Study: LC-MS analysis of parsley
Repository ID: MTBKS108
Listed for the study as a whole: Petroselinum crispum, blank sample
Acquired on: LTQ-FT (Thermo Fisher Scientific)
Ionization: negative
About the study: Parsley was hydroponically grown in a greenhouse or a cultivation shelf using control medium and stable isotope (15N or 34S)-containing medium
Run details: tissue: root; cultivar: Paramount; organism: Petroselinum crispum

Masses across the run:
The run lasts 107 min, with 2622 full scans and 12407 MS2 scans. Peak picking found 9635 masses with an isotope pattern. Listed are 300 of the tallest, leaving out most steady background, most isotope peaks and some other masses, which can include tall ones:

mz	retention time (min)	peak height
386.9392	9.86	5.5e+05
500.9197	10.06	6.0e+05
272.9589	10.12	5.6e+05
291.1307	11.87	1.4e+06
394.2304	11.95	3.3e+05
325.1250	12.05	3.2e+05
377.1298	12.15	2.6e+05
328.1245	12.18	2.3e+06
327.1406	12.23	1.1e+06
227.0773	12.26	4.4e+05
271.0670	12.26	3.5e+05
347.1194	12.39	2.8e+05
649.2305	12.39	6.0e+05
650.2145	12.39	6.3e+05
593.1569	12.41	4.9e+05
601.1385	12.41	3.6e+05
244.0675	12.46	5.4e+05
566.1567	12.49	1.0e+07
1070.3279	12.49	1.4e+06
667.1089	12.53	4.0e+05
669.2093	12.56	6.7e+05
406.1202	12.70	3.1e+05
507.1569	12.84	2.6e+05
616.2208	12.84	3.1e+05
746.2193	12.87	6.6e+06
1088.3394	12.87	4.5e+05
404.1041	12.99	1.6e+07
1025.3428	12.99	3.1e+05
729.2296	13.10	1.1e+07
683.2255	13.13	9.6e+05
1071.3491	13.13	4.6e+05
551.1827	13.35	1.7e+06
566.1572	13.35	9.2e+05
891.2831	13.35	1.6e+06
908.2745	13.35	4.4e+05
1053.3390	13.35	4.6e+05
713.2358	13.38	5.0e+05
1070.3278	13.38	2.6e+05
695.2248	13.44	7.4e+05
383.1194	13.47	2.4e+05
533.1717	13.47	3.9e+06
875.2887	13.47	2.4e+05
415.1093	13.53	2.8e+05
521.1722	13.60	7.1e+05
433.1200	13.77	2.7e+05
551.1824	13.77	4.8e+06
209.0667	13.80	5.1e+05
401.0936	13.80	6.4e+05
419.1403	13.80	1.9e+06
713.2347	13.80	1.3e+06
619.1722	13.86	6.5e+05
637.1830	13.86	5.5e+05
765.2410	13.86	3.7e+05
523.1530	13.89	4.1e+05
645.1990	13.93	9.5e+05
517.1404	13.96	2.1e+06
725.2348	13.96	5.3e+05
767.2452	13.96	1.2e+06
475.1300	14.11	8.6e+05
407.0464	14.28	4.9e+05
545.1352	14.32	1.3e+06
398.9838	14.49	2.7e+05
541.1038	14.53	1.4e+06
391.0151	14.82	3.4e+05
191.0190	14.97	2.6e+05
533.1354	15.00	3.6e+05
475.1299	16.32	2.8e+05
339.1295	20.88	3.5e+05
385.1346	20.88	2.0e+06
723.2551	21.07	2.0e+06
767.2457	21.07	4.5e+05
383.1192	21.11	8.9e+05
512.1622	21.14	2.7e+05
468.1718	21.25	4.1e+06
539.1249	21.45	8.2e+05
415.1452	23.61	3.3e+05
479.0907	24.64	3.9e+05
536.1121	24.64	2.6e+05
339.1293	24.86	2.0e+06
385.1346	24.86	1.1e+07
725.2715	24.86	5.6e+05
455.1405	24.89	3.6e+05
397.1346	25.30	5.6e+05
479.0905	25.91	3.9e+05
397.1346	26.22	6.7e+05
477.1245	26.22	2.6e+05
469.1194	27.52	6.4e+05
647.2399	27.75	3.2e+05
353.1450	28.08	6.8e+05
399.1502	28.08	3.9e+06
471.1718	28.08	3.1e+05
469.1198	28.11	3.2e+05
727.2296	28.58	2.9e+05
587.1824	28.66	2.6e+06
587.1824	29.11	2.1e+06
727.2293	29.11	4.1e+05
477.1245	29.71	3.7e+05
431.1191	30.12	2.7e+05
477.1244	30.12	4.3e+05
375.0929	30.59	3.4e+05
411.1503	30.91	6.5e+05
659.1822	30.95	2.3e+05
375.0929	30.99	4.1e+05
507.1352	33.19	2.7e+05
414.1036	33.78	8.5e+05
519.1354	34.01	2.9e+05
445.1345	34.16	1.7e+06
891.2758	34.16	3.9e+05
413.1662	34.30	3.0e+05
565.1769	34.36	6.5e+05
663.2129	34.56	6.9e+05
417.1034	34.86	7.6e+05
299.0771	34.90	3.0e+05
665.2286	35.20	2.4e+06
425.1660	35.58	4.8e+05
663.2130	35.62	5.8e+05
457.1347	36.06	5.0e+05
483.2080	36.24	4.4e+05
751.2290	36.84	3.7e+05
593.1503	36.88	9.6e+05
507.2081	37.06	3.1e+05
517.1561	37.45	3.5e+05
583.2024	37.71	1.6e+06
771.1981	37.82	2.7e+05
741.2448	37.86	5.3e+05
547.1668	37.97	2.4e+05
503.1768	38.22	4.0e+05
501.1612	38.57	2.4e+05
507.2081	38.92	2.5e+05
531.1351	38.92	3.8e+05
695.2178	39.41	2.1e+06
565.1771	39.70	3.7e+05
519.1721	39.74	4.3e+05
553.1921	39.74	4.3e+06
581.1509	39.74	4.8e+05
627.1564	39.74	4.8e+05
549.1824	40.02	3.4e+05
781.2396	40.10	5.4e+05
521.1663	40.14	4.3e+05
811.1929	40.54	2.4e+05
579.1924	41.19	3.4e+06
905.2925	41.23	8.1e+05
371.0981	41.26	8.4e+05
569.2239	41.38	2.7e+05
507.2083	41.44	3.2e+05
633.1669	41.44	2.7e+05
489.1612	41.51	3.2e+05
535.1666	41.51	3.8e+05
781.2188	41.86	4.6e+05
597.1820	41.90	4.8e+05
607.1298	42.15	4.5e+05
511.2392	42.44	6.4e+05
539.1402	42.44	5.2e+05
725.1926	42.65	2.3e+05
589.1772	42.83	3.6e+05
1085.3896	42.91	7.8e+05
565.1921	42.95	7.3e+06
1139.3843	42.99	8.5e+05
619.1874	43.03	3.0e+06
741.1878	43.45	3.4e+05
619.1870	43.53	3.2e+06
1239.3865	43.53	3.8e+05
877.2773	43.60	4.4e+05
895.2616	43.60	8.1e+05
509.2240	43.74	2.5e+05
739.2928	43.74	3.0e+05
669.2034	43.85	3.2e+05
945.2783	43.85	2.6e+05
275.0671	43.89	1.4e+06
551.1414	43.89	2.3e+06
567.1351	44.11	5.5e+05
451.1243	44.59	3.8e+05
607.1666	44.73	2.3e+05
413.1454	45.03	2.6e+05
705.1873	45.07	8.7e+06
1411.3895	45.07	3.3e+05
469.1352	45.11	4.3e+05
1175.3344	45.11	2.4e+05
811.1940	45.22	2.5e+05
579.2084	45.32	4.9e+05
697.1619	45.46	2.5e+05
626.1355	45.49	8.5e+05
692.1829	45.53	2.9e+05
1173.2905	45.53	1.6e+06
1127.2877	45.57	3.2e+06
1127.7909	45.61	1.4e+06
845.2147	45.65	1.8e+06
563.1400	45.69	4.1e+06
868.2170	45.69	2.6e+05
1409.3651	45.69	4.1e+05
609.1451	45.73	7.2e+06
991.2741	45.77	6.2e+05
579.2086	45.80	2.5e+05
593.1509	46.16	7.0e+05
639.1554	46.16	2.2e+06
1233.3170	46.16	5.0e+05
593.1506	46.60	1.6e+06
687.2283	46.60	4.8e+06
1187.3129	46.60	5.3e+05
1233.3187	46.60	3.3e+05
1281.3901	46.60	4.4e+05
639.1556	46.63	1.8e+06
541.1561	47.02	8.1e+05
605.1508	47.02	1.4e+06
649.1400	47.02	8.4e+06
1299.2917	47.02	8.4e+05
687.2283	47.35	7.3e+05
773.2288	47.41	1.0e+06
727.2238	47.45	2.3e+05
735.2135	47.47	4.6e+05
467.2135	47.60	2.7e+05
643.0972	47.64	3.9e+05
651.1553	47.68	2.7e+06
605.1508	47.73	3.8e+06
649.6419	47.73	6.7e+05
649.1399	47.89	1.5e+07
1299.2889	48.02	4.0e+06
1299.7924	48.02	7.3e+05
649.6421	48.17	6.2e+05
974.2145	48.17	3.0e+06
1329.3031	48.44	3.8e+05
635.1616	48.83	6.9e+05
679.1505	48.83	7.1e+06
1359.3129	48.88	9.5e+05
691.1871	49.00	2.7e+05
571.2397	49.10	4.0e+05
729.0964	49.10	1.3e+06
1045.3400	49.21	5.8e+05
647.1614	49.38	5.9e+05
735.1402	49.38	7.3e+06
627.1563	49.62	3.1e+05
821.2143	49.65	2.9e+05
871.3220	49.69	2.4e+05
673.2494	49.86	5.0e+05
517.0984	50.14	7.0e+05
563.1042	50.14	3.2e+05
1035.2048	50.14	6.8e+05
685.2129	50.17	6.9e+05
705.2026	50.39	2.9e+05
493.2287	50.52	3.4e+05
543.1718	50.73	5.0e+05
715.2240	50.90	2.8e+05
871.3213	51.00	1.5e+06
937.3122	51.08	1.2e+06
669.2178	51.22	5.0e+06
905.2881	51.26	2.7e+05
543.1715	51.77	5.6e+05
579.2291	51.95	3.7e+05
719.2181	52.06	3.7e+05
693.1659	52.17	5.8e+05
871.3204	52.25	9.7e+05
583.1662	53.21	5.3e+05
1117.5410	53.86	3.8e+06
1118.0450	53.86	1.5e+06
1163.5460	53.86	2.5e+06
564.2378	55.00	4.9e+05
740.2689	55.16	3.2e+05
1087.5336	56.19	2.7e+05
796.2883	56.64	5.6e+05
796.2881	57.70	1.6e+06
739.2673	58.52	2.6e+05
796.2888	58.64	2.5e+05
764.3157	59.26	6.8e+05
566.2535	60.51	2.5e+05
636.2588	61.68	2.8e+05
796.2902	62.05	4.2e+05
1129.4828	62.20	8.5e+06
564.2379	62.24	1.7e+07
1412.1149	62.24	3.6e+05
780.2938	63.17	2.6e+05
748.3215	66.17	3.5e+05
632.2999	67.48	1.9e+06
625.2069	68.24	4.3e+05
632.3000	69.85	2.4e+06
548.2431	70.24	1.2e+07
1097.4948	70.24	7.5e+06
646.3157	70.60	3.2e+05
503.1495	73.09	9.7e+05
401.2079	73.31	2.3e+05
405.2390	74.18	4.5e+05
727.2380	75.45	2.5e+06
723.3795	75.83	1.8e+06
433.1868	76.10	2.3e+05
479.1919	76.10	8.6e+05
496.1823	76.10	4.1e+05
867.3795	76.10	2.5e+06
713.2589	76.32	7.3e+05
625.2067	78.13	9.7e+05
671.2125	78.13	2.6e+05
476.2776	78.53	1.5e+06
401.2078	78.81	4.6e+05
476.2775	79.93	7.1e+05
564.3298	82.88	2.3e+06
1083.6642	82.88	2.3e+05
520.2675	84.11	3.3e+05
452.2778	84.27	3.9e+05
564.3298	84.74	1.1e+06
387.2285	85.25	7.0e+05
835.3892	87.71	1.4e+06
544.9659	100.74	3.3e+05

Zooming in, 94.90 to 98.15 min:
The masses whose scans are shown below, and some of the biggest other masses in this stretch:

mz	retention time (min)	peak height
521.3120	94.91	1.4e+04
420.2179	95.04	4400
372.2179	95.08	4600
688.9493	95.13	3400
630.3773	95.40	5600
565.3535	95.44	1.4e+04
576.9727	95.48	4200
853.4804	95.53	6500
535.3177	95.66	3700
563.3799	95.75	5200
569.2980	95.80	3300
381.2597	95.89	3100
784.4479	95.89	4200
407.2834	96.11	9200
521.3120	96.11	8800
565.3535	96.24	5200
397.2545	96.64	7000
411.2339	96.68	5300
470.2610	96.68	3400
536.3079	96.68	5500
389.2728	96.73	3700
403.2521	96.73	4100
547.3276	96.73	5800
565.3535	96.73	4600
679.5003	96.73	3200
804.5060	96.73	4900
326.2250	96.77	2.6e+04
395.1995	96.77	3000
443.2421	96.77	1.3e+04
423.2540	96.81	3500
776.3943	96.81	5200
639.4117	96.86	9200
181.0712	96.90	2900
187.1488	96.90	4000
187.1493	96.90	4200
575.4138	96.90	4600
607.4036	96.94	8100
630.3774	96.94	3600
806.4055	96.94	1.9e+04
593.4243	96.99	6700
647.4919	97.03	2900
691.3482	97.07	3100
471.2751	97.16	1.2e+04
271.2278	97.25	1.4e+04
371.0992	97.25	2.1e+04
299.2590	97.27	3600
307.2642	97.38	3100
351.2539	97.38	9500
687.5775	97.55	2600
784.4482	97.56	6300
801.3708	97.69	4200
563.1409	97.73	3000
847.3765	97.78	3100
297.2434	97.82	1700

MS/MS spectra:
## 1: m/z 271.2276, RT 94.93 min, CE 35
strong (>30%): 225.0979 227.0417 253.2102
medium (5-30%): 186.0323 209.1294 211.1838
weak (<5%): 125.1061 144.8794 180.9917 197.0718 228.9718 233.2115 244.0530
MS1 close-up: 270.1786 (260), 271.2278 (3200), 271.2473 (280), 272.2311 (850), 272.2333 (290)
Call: Best ion formula, uncertain: C16H31O3-. This scan alone may not settle the call. Some main peaks are unassigned, so the spectrum may be mixed.

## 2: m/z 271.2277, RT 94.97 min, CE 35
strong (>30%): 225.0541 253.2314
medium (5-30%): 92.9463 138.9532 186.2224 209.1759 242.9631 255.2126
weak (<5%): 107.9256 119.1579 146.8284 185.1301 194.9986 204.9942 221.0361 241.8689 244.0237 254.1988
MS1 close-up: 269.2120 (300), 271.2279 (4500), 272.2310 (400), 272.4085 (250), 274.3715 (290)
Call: Best ion formula, uncertain: C16H31O3-. This scan alone may not settle the call. Some main peaks are unassigned, so the spectrum may be mixed.

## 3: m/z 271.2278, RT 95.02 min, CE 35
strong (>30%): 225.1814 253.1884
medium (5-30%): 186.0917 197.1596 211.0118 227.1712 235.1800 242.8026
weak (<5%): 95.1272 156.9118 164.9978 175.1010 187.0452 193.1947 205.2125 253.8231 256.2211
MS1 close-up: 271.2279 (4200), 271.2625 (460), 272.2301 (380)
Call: Best ion formula, uncertain: C16H31O3-. Some main peaks are unassigned, so the spectrum may be mixed.

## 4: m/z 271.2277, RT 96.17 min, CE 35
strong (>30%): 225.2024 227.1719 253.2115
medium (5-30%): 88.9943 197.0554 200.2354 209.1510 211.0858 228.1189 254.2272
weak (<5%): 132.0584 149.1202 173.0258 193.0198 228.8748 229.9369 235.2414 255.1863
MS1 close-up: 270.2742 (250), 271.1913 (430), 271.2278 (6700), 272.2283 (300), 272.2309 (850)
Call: The ion is C16H31O3-. This scan alone may not settle the call. Some main peaks are unassigned, so the spectrum may be mixed.

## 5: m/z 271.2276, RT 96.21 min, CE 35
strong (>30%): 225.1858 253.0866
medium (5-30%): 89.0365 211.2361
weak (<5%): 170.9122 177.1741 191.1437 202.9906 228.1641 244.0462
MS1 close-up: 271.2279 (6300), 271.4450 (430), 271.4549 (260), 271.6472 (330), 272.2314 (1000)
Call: The ion is C16H31O3-.
Assigned peaks: 225.1858: C14H25O2- (C2H6O lost)

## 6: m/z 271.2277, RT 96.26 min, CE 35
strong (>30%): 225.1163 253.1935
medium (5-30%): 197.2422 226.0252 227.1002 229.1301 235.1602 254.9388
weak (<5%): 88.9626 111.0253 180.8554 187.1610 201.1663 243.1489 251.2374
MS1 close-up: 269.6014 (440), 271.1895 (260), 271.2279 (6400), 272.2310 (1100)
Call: Best ion formula, uncertain: C16H31O3-. Some main peaks are unassigned, so the spectrum may be mixed.

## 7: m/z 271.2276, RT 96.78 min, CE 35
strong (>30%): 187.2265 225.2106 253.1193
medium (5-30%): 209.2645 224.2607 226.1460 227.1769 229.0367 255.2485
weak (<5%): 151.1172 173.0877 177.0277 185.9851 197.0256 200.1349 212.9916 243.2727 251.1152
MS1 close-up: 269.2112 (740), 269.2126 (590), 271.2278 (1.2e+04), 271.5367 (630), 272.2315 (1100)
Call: Best ion formula, uncertain: C16H31O3-. This scan alone may not settle the call. Some main peaks are unassigned, so the spectrum may be mixed.

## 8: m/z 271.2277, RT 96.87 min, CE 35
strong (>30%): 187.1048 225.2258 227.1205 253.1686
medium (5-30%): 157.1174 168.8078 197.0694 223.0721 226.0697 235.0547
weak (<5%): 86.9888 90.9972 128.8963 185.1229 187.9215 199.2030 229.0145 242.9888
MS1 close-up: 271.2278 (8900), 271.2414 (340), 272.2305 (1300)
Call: Best ion formula, uncertain: C16H31O3-. Some main peaks are unassigned, so the spectrum may be mixed.

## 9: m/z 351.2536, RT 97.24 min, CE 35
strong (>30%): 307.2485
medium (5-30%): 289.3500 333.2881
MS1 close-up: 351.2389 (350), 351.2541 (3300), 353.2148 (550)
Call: Best ion formula, uncertain: C21H35O4-. Some main peaks are unassigned, so the spectrum may be mixed.

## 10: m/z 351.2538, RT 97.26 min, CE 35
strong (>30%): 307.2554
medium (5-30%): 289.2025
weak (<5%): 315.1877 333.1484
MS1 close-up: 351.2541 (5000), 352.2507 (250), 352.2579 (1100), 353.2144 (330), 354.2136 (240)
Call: Best ion formula, uncertain: C21H35O4-. Some main peaks are unassigned, so the spectrum may be mixed.

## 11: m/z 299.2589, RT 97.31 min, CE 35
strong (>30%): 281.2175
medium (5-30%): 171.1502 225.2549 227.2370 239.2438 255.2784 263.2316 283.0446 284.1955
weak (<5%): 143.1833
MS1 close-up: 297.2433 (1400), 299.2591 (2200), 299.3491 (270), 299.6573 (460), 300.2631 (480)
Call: Best ion formula, uncertain: C18H35O3-. Some main peaks are unassigned, so the spectrum may be mixed.

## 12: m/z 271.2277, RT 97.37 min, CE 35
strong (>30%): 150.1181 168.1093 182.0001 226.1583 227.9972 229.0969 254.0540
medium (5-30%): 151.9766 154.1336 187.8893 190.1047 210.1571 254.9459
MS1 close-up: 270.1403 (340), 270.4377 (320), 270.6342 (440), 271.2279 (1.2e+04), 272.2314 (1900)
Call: Best ion formula, uncertain: C16H31O3-. Some main peaks are unassigned, so the spectrum may be mixed.

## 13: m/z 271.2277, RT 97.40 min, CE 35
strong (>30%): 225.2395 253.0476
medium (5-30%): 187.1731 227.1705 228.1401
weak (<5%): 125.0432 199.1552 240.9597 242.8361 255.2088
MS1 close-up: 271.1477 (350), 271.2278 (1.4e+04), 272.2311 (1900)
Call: Best ion formula, uncertain: C16H31O3-. Some main peaks are unassigned, so the spectrum may be mixed.

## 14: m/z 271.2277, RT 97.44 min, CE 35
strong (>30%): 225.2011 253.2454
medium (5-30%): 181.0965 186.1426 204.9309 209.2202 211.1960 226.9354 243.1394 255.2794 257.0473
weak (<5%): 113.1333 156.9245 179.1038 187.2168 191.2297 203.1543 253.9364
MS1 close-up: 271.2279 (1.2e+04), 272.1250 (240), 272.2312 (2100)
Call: Best ion formula, uncertain: C16H31O3-. Some main peaks are unassigned, so the spectrum may be mixed.

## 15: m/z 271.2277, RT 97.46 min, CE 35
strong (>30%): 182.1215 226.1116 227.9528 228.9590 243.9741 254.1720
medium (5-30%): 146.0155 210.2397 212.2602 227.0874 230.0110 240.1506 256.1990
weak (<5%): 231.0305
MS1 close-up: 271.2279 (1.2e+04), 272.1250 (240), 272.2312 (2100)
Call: Best ion formula, uncertain: C16H31O3-. Some main peaks are unassigned, so the spectrum may be mixed.

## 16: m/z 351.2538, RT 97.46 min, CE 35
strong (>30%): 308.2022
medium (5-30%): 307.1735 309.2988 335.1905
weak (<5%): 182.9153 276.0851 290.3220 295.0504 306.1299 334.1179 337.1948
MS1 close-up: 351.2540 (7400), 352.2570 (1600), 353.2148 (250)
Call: The ion is C21H35O4-. This scan alone may not settle the call.

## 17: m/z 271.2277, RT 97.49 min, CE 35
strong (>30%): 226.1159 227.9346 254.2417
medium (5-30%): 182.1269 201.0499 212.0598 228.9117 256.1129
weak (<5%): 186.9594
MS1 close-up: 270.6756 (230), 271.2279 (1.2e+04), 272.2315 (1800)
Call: Best ion formula, uncertain: C16H31O3-. Some main peaks are unassigned, so the spectrum may be mixed.

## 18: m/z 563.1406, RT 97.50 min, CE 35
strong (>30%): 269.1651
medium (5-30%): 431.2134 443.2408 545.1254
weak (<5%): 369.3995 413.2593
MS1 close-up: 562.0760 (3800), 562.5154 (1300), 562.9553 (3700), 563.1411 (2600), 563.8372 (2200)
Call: Best ion formula, uncertain: C26H27O14-. This scan alone may not settle the call. Some main peaks are unassigned, so the spectrum may be mixed. The spectrum may be mixed.

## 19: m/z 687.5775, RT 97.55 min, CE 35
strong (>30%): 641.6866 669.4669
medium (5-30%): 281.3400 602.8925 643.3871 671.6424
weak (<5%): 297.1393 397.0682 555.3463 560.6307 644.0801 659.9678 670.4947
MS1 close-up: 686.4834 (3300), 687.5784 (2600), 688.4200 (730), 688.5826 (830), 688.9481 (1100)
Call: Best ion formula, uncertain: C40H79O8-. Some main peaks are unassigned, so the spectrum may be mixed.

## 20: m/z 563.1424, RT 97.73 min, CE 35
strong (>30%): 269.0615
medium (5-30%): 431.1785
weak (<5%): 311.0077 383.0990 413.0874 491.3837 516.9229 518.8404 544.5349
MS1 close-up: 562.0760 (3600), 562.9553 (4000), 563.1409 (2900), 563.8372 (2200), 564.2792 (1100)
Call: Best ion formula, uncertain: C26H27O14-. This scan alone may not settle the call. The spectrum may be mixed.

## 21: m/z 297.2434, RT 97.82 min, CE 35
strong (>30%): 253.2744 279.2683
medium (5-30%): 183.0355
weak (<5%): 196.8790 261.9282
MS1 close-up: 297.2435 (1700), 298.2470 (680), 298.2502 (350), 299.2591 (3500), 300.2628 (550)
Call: Best ion formula, uncertain: C18H33O3-. Some main peaks are unassigned, so the spectrum may be mixed.

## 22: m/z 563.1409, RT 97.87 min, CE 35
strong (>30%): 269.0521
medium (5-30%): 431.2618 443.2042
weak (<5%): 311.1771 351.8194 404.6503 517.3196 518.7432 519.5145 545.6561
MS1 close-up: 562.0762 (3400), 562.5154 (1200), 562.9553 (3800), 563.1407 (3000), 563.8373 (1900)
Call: Best ion formula, uncertain: C26H27O14-. The spectrum may be mixed.
Assigned peaks: 269.0521: C8H13O10-

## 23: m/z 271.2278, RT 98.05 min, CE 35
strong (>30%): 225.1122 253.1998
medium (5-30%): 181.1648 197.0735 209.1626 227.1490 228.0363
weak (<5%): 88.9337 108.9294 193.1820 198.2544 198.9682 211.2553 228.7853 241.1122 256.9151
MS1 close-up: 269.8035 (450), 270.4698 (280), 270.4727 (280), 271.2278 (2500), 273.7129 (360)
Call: Best ion formula, uncertain: C16H31O3-. Some main peaks are unassigned, so the spectrum may be mixed.

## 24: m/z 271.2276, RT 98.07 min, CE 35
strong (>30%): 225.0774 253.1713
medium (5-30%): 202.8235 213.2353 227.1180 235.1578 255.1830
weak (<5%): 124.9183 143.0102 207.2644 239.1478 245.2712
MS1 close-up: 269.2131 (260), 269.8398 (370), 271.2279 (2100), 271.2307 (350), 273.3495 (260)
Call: Best ion formula, uncertain: C16H31O3-. Some main peaks are unassigned, so the spectrum may be mixed.

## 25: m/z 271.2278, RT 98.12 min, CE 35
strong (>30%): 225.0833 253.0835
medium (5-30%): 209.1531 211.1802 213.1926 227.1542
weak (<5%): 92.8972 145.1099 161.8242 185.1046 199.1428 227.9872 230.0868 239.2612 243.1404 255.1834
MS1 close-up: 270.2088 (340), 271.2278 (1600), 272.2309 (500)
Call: Best ion formula, uncertain: C16H31O3-. This scan alone may not settle the call. Some main peaks are unassigned, so the spectrum may be mixed.

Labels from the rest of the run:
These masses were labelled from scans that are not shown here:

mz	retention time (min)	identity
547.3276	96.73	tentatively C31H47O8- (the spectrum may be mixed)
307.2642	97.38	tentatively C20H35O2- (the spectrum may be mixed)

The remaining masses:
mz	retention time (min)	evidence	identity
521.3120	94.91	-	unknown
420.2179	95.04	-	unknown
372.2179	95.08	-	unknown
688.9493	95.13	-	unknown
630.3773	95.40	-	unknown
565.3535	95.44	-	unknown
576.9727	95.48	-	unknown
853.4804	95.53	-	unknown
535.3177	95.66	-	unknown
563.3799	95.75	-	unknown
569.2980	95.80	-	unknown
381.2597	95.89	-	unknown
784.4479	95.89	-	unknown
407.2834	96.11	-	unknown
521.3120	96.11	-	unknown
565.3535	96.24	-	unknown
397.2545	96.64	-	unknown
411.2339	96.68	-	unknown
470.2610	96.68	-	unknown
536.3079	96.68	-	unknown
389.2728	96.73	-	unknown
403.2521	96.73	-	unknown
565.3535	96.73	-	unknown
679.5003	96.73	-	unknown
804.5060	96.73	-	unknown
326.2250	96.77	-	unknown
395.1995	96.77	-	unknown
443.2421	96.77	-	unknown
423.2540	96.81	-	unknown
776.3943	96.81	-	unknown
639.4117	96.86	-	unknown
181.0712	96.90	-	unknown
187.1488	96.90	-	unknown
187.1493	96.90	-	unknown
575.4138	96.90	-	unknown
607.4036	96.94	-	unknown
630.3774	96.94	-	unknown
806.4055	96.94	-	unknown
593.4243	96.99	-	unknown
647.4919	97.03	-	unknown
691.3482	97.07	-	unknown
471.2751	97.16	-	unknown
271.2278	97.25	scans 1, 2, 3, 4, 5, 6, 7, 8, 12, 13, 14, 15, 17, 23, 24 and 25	tentatively C16H31O3- (the spectrum may be mixed)
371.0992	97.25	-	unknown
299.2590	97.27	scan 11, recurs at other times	tentatively C18H35O3- (the spectrum may be mixed) (perhaps background, or a peak's tail)
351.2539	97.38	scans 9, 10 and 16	tentatively C21H35O4- (the spectrum may be mixed)
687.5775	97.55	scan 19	tentatively C40H79O8- (the spectrum may be mixed)
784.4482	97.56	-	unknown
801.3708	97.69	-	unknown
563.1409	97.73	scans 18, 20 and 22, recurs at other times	tentatively C26H27O14- (the spectrum may be mixed) (perhaps background, or a peak's tail)
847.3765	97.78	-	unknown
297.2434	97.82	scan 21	tentatively C18H33O3- (the spectrum may be mixed)